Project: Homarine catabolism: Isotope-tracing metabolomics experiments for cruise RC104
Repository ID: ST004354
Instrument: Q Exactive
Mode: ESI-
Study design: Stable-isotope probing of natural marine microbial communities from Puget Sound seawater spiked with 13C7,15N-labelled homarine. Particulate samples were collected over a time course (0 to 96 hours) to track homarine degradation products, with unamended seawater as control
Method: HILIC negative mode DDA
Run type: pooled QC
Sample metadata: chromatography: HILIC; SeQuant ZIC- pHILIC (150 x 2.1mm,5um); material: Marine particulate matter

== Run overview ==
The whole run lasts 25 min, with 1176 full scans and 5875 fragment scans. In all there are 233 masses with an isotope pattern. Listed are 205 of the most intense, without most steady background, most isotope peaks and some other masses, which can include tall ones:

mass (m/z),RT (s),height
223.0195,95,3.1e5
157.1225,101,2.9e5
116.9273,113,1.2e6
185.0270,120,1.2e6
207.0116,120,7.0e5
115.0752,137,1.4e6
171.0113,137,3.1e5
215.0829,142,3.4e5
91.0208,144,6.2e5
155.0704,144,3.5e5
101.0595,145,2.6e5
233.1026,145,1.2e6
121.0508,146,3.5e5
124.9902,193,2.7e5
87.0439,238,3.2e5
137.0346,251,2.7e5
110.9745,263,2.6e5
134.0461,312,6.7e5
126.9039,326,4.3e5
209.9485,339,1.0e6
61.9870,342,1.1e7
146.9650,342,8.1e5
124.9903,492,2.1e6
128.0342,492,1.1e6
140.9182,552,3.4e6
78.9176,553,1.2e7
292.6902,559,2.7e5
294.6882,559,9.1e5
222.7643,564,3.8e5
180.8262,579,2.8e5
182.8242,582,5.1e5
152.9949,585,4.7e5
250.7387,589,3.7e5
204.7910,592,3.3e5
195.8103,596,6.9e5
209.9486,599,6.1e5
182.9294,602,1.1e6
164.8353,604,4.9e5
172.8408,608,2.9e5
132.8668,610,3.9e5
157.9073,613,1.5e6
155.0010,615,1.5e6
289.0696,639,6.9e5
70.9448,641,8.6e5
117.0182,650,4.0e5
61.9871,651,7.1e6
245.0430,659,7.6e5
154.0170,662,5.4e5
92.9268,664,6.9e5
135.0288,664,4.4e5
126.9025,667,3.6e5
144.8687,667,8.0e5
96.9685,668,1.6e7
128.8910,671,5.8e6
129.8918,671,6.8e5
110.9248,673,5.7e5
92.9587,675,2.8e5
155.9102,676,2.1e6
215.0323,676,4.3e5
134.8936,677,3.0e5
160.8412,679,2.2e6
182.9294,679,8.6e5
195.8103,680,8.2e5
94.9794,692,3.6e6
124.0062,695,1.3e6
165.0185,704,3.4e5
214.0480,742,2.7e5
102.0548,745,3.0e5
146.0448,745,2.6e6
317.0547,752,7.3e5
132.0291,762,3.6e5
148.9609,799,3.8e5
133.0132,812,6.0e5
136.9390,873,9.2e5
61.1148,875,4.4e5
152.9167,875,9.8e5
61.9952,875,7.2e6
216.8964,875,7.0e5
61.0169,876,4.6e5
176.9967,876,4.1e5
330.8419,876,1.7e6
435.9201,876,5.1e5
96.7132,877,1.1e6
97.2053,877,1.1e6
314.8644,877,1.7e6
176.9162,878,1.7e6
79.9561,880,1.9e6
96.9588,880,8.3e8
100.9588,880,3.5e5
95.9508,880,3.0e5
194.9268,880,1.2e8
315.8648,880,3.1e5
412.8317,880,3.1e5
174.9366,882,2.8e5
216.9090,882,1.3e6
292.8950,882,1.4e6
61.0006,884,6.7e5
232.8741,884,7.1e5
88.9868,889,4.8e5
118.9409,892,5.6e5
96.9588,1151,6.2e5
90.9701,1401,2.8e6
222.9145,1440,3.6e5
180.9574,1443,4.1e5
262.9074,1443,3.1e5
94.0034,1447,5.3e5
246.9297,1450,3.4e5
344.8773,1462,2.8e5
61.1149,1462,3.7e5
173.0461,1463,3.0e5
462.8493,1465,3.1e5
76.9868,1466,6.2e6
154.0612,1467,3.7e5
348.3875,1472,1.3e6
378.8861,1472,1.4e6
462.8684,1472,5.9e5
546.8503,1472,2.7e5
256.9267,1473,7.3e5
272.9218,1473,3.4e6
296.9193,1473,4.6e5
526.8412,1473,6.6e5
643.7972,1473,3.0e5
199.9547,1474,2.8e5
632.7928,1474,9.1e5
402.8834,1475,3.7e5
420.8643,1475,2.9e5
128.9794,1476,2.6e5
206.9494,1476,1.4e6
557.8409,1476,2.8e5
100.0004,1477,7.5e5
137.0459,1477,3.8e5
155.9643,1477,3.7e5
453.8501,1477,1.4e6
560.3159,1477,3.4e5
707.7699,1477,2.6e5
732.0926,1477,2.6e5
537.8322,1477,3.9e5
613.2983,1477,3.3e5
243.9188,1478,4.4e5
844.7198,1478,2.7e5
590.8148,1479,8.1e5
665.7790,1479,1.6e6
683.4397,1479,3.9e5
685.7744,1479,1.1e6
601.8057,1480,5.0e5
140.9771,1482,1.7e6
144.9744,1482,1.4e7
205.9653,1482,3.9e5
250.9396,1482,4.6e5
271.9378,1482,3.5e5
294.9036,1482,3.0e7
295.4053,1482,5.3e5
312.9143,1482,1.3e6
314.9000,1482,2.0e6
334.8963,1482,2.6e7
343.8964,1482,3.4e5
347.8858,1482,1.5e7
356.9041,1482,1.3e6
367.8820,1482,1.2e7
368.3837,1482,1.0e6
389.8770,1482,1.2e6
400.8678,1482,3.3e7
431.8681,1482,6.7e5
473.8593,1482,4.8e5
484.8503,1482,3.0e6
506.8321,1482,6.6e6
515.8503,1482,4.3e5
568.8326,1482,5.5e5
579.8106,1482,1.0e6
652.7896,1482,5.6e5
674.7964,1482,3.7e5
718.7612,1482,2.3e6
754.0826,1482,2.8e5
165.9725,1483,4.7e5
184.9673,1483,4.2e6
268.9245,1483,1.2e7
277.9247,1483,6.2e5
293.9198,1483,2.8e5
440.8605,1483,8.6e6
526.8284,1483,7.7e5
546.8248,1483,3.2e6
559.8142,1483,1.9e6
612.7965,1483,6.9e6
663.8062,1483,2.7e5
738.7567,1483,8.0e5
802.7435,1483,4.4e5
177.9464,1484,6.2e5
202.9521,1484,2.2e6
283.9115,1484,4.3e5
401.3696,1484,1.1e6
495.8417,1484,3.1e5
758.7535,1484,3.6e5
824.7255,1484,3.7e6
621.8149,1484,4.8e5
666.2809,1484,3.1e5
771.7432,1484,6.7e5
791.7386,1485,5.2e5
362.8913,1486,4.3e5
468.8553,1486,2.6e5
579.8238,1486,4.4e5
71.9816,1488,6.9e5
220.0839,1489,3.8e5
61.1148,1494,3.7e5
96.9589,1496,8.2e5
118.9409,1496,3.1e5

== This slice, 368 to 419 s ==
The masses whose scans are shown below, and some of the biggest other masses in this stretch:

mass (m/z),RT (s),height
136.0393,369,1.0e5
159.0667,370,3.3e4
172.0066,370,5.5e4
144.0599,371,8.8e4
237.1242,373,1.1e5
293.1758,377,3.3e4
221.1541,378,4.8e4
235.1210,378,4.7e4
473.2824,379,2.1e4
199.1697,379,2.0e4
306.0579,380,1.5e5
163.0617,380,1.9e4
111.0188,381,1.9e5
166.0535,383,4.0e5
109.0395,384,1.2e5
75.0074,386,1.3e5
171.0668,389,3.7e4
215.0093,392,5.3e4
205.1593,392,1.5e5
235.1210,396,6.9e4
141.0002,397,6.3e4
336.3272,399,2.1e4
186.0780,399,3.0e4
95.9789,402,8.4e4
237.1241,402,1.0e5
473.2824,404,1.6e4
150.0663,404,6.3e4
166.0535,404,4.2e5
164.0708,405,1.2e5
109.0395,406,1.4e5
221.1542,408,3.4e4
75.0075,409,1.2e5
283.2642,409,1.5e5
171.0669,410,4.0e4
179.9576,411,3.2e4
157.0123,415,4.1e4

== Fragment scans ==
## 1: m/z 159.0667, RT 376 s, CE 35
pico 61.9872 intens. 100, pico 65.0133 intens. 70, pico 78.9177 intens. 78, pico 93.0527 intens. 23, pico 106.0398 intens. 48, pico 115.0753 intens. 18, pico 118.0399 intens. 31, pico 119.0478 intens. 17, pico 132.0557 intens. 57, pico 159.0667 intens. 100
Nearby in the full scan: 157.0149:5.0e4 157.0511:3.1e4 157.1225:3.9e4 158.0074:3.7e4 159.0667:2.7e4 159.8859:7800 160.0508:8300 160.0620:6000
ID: Ion formula probably C8H7N4-. This spectrum alone may not be enough to confirm it.

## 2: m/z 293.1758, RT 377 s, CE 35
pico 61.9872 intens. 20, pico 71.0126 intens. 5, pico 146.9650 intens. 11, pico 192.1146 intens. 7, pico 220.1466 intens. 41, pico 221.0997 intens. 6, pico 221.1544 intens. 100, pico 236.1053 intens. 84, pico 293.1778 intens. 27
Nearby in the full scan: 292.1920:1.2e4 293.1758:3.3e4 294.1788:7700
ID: Ion formula C17H25O4-; adduct and structure open. This scan alone may not settle the call. Estimated probability 0.98.
Fragment ions:
m/z 293.1778 C17H25O4- (precursor)
m/z 236.1053 C13H16O4-•
m/z 221.1544 C14H21O2- loss of C3H4O2
m/z 220.1466 C14H20O2-•

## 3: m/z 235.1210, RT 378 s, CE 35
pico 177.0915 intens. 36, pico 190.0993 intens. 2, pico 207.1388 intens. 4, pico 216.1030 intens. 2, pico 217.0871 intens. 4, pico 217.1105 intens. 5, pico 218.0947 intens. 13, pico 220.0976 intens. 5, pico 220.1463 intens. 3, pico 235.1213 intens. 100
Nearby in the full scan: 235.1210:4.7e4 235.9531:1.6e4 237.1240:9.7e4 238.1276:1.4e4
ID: Precursor loses NH3 to 218.0947, H2O to 217.1105. Candidate ion formulas, none certain: C11H15N4O2-, score 0.82. If right, neutral C11H16N4O2, [M-H]-. If C11H15N4O2-: assigned ions: 218.0947 C11H12N3O2-, 217.1105 C11H13N4O-, 190.0993 C10H12N3O-.

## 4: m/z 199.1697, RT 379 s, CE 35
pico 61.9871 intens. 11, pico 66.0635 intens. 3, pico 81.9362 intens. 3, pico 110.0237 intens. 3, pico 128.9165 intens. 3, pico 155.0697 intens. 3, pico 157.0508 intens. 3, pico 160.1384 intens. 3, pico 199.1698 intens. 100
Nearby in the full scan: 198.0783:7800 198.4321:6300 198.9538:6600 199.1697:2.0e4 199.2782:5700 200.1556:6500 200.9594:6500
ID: Ion formula probably C12H23O2-.

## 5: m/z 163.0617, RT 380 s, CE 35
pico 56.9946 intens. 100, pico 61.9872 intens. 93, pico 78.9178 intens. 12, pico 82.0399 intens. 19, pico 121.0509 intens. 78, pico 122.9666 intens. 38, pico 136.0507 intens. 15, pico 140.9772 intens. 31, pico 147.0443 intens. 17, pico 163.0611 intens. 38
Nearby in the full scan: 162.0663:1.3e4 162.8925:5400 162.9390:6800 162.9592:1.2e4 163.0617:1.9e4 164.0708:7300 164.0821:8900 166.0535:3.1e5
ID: Precursor loses C2H2O to 121.0509. The spectrum may be mixed.

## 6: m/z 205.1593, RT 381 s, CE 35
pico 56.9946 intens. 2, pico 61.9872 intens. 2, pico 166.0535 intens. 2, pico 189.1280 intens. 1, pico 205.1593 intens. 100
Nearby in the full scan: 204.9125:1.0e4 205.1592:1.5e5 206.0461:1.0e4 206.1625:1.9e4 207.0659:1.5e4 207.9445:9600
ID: Ion formula probably C14H21O-.

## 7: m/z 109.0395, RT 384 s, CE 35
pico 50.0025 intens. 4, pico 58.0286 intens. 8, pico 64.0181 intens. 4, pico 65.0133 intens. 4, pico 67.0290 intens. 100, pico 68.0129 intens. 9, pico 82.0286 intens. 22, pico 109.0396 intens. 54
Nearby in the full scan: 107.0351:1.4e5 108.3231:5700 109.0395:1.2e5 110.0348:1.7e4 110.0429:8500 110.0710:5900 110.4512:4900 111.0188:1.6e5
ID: Precursor loses HCN to 82.0286, C2H2O to 67.0290.

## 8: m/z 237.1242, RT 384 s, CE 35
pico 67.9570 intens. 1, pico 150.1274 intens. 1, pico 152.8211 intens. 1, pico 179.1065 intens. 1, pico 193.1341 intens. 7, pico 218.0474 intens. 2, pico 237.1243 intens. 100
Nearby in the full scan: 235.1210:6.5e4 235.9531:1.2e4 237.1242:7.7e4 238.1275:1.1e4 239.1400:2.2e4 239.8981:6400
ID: Ion formula C12H17N2O3-; adduct and structure open. This scan alone may not settle the call.

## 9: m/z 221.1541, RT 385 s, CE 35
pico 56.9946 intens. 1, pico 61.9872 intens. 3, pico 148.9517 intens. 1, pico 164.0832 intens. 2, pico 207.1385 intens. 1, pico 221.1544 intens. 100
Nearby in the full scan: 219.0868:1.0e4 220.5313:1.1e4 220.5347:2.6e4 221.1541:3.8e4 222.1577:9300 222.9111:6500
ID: Ion formula C14H21O2-; adduct and structure open. This scan alone may not settle the call.

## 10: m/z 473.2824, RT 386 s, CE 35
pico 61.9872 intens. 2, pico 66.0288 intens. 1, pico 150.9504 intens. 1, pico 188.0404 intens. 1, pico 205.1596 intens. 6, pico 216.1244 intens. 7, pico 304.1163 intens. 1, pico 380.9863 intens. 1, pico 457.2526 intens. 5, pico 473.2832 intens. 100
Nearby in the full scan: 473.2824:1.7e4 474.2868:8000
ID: Ion formula probably C28H42O4P-.

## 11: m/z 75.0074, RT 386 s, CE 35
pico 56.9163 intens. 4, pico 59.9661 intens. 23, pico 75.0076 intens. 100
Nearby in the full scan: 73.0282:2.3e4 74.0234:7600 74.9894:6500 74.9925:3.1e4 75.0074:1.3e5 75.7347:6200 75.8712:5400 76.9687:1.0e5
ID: Likely inorganic or metal-containing ion. This scan alone may not settle the call. Estimated probability 0.78.

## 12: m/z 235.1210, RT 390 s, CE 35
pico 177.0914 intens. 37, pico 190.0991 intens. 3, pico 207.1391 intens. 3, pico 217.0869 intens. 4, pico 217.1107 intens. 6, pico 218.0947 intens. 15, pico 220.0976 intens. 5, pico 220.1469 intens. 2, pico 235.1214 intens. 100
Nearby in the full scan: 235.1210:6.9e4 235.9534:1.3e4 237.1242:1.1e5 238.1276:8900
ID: Precursor loses NH3 to 218.0947, H2O to 217.1107. Candidate ion formulas, none certain: C11H15N4O2-, score 0.84. If right, neutral C11H16N4O2, [M-H]-. If C11H15N4O2-: fragments: 218.0947 C11H12N3O2-, 217.1107 C11H13N4O-, 190.0991 C10H12N3O-.

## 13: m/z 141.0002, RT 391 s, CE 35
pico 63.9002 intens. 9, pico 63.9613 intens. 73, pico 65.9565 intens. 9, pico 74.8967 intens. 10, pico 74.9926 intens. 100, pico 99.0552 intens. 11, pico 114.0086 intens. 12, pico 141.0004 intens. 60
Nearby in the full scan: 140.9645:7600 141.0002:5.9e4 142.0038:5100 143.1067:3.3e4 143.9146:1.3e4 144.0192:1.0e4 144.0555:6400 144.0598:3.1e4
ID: Likely inorganic or metal-containing ion. This scan alone may not settle the call. Estimated probability 0.78.

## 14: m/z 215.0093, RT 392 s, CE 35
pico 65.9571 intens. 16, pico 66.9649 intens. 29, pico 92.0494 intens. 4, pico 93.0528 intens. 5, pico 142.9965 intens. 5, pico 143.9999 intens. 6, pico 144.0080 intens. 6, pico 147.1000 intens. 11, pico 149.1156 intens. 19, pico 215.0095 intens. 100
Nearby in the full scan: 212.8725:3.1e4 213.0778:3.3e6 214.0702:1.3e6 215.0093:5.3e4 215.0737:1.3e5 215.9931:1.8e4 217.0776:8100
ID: Ion formula probably C10H3N2O4-. This spectrum alone may not be enough to confirm it. The spectrum may be mixed.

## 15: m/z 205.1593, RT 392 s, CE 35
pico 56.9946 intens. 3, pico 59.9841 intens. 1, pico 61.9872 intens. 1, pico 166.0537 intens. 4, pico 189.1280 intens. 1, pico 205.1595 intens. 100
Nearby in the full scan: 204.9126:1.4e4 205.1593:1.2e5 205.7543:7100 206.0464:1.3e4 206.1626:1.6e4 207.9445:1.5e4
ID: Ion formula probably C14H21O-. This scan alone may not settle the call.

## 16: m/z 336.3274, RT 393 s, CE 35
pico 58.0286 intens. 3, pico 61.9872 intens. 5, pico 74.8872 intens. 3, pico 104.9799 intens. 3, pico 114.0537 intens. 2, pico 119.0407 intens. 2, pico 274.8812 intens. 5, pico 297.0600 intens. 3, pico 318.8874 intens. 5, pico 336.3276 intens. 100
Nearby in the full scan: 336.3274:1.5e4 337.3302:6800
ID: Ion formula probably C22H42NO-. This scan alone may not settle the call.

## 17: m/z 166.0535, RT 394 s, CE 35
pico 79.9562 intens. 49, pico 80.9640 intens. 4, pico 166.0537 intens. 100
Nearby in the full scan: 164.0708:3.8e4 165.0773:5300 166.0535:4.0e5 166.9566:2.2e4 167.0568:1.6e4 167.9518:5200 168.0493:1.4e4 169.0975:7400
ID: Likely inorganic or metal-containing ion. This scan alone may not settle the call. Estimated probability 0.78.

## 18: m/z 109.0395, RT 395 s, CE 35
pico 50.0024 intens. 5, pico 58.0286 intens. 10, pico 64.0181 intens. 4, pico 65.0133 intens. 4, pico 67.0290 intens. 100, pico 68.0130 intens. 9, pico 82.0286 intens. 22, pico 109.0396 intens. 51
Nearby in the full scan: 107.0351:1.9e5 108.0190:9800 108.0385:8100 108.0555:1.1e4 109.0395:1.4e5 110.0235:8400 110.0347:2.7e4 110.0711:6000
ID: Precursor loses HCN to 82.0286, C2H2O to 67.0290.

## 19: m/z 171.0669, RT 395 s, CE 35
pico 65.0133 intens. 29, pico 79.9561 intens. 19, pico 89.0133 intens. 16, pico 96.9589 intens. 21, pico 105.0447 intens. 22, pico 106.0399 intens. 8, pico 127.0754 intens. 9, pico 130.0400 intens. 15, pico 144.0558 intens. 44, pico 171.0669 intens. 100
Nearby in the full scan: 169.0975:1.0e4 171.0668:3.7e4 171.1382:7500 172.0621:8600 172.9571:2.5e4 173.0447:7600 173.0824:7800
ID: Ion formula probably C9H7N4-. This spectrum alone may not be enough to confirm it.

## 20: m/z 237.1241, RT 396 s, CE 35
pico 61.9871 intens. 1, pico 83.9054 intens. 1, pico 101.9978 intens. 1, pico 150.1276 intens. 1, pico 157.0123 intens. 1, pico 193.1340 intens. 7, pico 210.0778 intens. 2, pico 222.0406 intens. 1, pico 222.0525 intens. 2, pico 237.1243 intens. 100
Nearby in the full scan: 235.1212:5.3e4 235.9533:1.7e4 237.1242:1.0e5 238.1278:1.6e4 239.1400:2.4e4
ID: Ion formula probably C12H17N2O3-. This scan alone may not settle the call.

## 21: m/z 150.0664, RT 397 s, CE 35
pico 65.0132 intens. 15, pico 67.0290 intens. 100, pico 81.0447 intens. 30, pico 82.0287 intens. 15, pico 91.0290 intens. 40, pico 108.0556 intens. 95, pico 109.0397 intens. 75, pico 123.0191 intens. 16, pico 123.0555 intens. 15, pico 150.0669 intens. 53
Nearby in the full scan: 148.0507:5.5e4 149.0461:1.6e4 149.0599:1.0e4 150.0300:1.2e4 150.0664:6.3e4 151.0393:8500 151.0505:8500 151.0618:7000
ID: Precursor loses HCN to 123.0555, C2H2O to 108.0556.

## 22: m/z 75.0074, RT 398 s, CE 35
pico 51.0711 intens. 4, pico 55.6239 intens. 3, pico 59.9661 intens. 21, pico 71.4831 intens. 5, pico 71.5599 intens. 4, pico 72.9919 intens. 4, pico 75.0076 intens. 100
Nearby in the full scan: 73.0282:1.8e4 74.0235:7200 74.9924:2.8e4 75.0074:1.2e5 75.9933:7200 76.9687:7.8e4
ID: Likely inorganic or metal-containing ion. Estimated probability 0.80.

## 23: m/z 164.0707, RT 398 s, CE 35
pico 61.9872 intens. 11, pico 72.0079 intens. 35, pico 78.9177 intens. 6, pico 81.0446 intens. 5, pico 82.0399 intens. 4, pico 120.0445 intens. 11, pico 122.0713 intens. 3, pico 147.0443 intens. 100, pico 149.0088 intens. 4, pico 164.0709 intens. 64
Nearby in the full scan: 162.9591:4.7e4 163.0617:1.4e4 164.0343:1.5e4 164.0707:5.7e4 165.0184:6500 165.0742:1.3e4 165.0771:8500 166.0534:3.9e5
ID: Ion formula C9H10NO2-; adduct and structure open. This scan alone may not settle the call.

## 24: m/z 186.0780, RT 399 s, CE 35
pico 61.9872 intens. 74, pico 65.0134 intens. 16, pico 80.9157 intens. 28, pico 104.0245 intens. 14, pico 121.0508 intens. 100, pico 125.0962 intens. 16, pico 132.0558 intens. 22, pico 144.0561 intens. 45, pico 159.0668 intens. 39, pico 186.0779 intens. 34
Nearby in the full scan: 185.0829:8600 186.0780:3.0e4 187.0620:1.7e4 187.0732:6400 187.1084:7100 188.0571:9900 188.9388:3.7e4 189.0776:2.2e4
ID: Ion formula C9H8N5-; adduct and structure open. This scan alone may not settle the call.

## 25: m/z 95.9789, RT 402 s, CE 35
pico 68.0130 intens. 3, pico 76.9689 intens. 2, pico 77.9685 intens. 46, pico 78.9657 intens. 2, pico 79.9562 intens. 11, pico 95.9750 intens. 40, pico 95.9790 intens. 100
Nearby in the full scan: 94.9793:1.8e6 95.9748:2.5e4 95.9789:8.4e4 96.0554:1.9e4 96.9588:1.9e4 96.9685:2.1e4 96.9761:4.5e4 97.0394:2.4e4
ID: Likely inorganic or metal-containing ion. Estimated probability 0.80.

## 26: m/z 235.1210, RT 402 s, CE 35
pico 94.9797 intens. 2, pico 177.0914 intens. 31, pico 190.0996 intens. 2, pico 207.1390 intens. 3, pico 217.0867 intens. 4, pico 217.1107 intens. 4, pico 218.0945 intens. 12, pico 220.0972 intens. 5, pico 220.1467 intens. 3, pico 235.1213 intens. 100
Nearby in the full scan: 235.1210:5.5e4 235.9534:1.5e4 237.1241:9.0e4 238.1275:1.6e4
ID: Precursor loses NH3 to 218.0945, H2O to 217.1107. Candidate ion formulas, none certain: C11H15N4O2-, score 0.81. If right, neutral C11H16N4O2, [M-H]-. If C11H15N4O2-: assigned ions: 218.0945 C11H12N3O2-, 217.1107 C11H13N4O-, 190.0996 C10H12N3O-.

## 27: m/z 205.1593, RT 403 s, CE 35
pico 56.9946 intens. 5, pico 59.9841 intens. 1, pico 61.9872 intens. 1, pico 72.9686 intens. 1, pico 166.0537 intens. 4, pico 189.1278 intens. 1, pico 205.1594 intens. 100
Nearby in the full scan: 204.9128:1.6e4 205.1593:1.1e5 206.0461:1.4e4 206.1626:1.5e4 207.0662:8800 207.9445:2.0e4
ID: Ion formula probably C14H21O-. This scan alone may not settle the call.

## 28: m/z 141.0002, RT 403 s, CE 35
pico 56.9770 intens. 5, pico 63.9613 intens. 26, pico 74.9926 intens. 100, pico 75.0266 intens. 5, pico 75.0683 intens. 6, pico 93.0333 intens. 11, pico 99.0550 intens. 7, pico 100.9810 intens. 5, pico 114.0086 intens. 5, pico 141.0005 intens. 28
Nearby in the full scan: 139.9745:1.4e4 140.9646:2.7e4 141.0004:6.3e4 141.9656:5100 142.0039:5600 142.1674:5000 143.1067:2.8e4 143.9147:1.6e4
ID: Likely inorganic or metal-containing ion. This scan alone may not settle the call. Estimated probability 0.78.

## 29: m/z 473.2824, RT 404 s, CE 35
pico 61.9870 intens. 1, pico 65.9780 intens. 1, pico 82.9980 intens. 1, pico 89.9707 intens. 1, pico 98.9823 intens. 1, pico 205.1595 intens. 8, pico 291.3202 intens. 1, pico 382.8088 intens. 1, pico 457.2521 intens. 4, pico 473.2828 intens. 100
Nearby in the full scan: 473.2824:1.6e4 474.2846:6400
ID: Ion formula probably C28H42O4P-. This scan alone may not settle the call. Estimated probability 0.72.
Fragment ions:
m/z 473.2828 C28H42O4P- (precursor)
m/z 457.2521 C27H38O4P- loss of CH4
m/z 205.1595 C14H21O-

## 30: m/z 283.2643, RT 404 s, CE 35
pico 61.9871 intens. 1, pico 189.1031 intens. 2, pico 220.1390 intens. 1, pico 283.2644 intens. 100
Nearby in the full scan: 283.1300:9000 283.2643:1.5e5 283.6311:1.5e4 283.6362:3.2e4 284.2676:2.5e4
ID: Ion formula C18H35O2-; adduct and structure open.

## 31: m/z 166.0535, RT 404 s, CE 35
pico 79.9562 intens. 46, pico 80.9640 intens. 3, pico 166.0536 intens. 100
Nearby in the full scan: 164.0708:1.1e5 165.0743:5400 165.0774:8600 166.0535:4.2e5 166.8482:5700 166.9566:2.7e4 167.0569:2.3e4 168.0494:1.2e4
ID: Likely inorganic or metal-containing ion. This scan alone may not settle the call. Estimated probability 0.78.

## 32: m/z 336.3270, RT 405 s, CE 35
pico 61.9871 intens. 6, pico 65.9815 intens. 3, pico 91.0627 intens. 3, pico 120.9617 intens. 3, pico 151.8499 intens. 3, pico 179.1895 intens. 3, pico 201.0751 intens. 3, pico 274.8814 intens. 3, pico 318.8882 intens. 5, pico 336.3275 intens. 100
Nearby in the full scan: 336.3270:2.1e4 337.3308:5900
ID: Ion formula probably C22H42NO-. This scan alone may not settle the call.

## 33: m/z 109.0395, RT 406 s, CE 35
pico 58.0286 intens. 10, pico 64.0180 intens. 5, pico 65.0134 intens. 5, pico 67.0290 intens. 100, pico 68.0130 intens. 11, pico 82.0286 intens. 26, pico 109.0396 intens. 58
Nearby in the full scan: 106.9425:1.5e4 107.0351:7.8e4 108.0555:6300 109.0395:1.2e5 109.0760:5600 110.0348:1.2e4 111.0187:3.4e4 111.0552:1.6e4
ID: Precursor loses HCN to 82.0286, C2H2O to 67.0290.

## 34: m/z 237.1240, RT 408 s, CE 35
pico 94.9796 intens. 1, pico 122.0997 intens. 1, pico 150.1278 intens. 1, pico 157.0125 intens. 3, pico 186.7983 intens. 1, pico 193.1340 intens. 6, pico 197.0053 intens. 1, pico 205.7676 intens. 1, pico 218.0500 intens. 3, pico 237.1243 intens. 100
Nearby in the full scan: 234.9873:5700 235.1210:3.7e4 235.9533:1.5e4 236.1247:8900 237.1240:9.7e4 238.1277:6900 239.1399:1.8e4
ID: Ion formula C12H17N2O3-; adduct and structure open. This scan alone may not settle the call.

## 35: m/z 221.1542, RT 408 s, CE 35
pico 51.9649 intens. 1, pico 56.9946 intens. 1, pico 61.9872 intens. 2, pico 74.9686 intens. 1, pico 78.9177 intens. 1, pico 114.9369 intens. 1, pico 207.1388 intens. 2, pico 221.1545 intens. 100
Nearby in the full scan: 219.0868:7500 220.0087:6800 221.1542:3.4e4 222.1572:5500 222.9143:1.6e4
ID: Ion formula probably C14H21O2-. May be an in-source fragment.

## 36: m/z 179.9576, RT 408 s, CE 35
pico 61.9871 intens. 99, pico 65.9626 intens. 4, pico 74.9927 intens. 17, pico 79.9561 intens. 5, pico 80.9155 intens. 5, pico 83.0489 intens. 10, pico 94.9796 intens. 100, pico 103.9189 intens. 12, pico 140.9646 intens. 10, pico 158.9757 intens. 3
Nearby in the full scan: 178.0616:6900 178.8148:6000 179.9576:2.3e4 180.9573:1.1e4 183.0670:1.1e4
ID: Likely inorganic or metal-containing ion. Estimated probability 0.80.

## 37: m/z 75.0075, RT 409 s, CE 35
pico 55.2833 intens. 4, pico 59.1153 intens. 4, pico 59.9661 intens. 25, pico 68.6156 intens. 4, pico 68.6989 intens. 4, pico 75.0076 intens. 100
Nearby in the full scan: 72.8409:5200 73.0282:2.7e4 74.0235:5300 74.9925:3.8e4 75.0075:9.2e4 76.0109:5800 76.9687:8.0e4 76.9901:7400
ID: Likely inorganic or metal-containing ion. This scan alone may not settle the call. Estimated probability 0.78.

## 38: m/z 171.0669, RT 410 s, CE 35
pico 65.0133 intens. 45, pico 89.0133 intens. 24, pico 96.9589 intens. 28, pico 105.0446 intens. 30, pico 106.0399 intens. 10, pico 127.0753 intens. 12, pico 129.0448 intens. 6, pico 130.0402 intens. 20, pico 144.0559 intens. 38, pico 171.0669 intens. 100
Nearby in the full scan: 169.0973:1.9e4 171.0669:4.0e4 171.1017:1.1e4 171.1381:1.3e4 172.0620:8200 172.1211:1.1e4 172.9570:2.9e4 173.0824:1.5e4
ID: Ion formula probably C9H7N4-. This spectrum alone may not be enough to confirm it.

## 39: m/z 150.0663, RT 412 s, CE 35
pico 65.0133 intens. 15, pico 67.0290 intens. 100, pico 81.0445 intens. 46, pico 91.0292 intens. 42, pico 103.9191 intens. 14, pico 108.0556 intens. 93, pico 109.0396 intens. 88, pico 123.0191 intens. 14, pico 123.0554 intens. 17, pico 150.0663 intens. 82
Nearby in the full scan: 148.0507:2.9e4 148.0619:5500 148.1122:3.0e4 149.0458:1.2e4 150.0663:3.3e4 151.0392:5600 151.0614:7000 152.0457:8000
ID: Precursor loses HCN to 123.0554, C2H2O to 108.0556.

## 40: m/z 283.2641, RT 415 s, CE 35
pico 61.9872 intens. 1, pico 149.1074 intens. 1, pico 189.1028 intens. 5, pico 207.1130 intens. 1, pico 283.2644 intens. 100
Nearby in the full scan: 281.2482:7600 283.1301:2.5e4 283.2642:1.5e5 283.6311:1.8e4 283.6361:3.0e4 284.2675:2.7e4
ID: Ion formula C18H35O2-; adduct and structure open.

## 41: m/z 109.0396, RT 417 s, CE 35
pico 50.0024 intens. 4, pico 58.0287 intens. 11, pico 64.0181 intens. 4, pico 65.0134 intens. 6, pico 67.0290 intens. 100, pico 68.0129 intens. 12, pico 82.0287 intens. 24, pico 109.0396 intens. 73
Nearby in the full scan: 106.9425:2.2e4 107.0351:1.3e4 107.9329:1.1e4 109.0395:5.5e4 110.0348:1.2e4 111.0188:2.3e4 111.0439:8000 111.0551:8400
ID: Precursor loses HCN to 82.0287, C2H2O to 67.0290.

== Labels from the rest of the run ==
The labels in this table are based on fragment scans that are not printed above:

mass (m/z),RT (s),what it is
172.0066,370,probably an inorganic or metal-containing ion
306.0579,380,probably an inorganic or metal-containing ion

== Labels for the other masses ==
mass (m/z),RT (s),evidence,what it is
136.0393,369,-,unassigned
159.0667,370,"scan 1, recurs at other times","tentatively C8H7N4- (perhaps background, or a peak's tail)"
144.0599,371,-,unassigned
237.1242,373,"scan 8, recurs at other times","probably C12H17N2O3- (perhaps background, or a peak's tail)"
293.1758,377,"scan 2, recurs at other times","probably C17H25O4- (perhaps background, or a peak's tail)"
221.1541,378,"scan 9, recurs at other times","probably C14H21O2- (perhaps background, or a peak's tail)"
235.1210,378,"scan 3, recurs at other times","unassigned (perhaps background, or a peak's tail)"
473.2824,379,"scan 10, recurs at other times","tentatively C28H42O4P- (perhaps background, or a peak's tail)"
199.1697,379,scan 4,tentatively C12H23O2-
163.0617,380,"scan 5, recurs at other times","unassigned (perhaps background, or a peak's tail)"
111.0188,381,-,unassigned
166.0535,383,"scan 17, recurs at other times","probably an inorganic or metal-containing ion (perhaps background, or a peak's tail)"
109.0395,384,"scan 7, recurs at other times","unassigned (perhaps background, or a peak's tail)"
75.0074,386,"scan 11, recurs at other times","probably an inorganic or metal-containing ion (perhaps background, or a peak's tail)"
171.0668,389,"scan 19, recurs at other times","tentatively C9H7N4- (perhaps background, or a peak's tail)"
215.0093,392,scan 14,tentatively C10H3N2O4- (the spectrum may be mixed)
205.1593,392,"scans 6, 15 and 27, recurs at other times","tentatively C14H21O- (perhaps background, or a peak's tail)"
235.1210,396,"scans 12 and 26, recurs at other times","unassigned (perhaps background, or a peak's tail)"
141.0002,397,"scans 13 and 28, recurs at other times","probably an inorganic or metal-containing ion (perhaps background, or a peak's tail)"
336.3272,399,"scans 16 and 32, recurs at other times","tentatively C22H42NO- (perhaps background, or a peak's tail)"
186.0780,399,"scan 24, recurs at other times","probably C9H8N5- (perhaps background, or a peak's tail)"
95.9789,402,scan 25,probably an inorganic or metal-containing ion
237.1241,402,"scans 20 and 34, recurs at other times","tentatively C12H17N2O3- (perhaps background, or a peak's tail)"
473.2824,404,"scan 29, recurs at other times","tentatively C28H42O4P- (perhaps background, or a peak's tail)"
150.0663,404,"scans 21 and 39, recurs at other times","unassigned (perhaps background, or a peak's tail)"
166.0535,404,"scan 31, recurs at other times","probably an inorganic or metal-containing ion (perhaps background, or a peak's tail)"
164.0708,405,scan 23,probably C9H10NO2-
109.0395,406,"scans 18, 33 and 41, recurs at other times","unassigned (perhaps background, or a peak's tail)"
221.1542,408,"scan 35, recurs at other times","tentatively C14H21O2- (perhaps background, or a peak's tail)"
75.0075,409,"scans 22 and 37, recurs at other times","probably an inorganic or metal-containing ion (perhaps background, or a peak's tail)"
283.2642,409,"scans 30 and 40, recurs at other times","probably C18H35O2- (perhaps background, or a peak's tail)"
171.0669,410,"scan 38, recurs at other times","tentatively C9H7N4- (perhaps background, or a peak's tail)"
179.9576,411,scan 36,probably an inorganic or metal-containing ion
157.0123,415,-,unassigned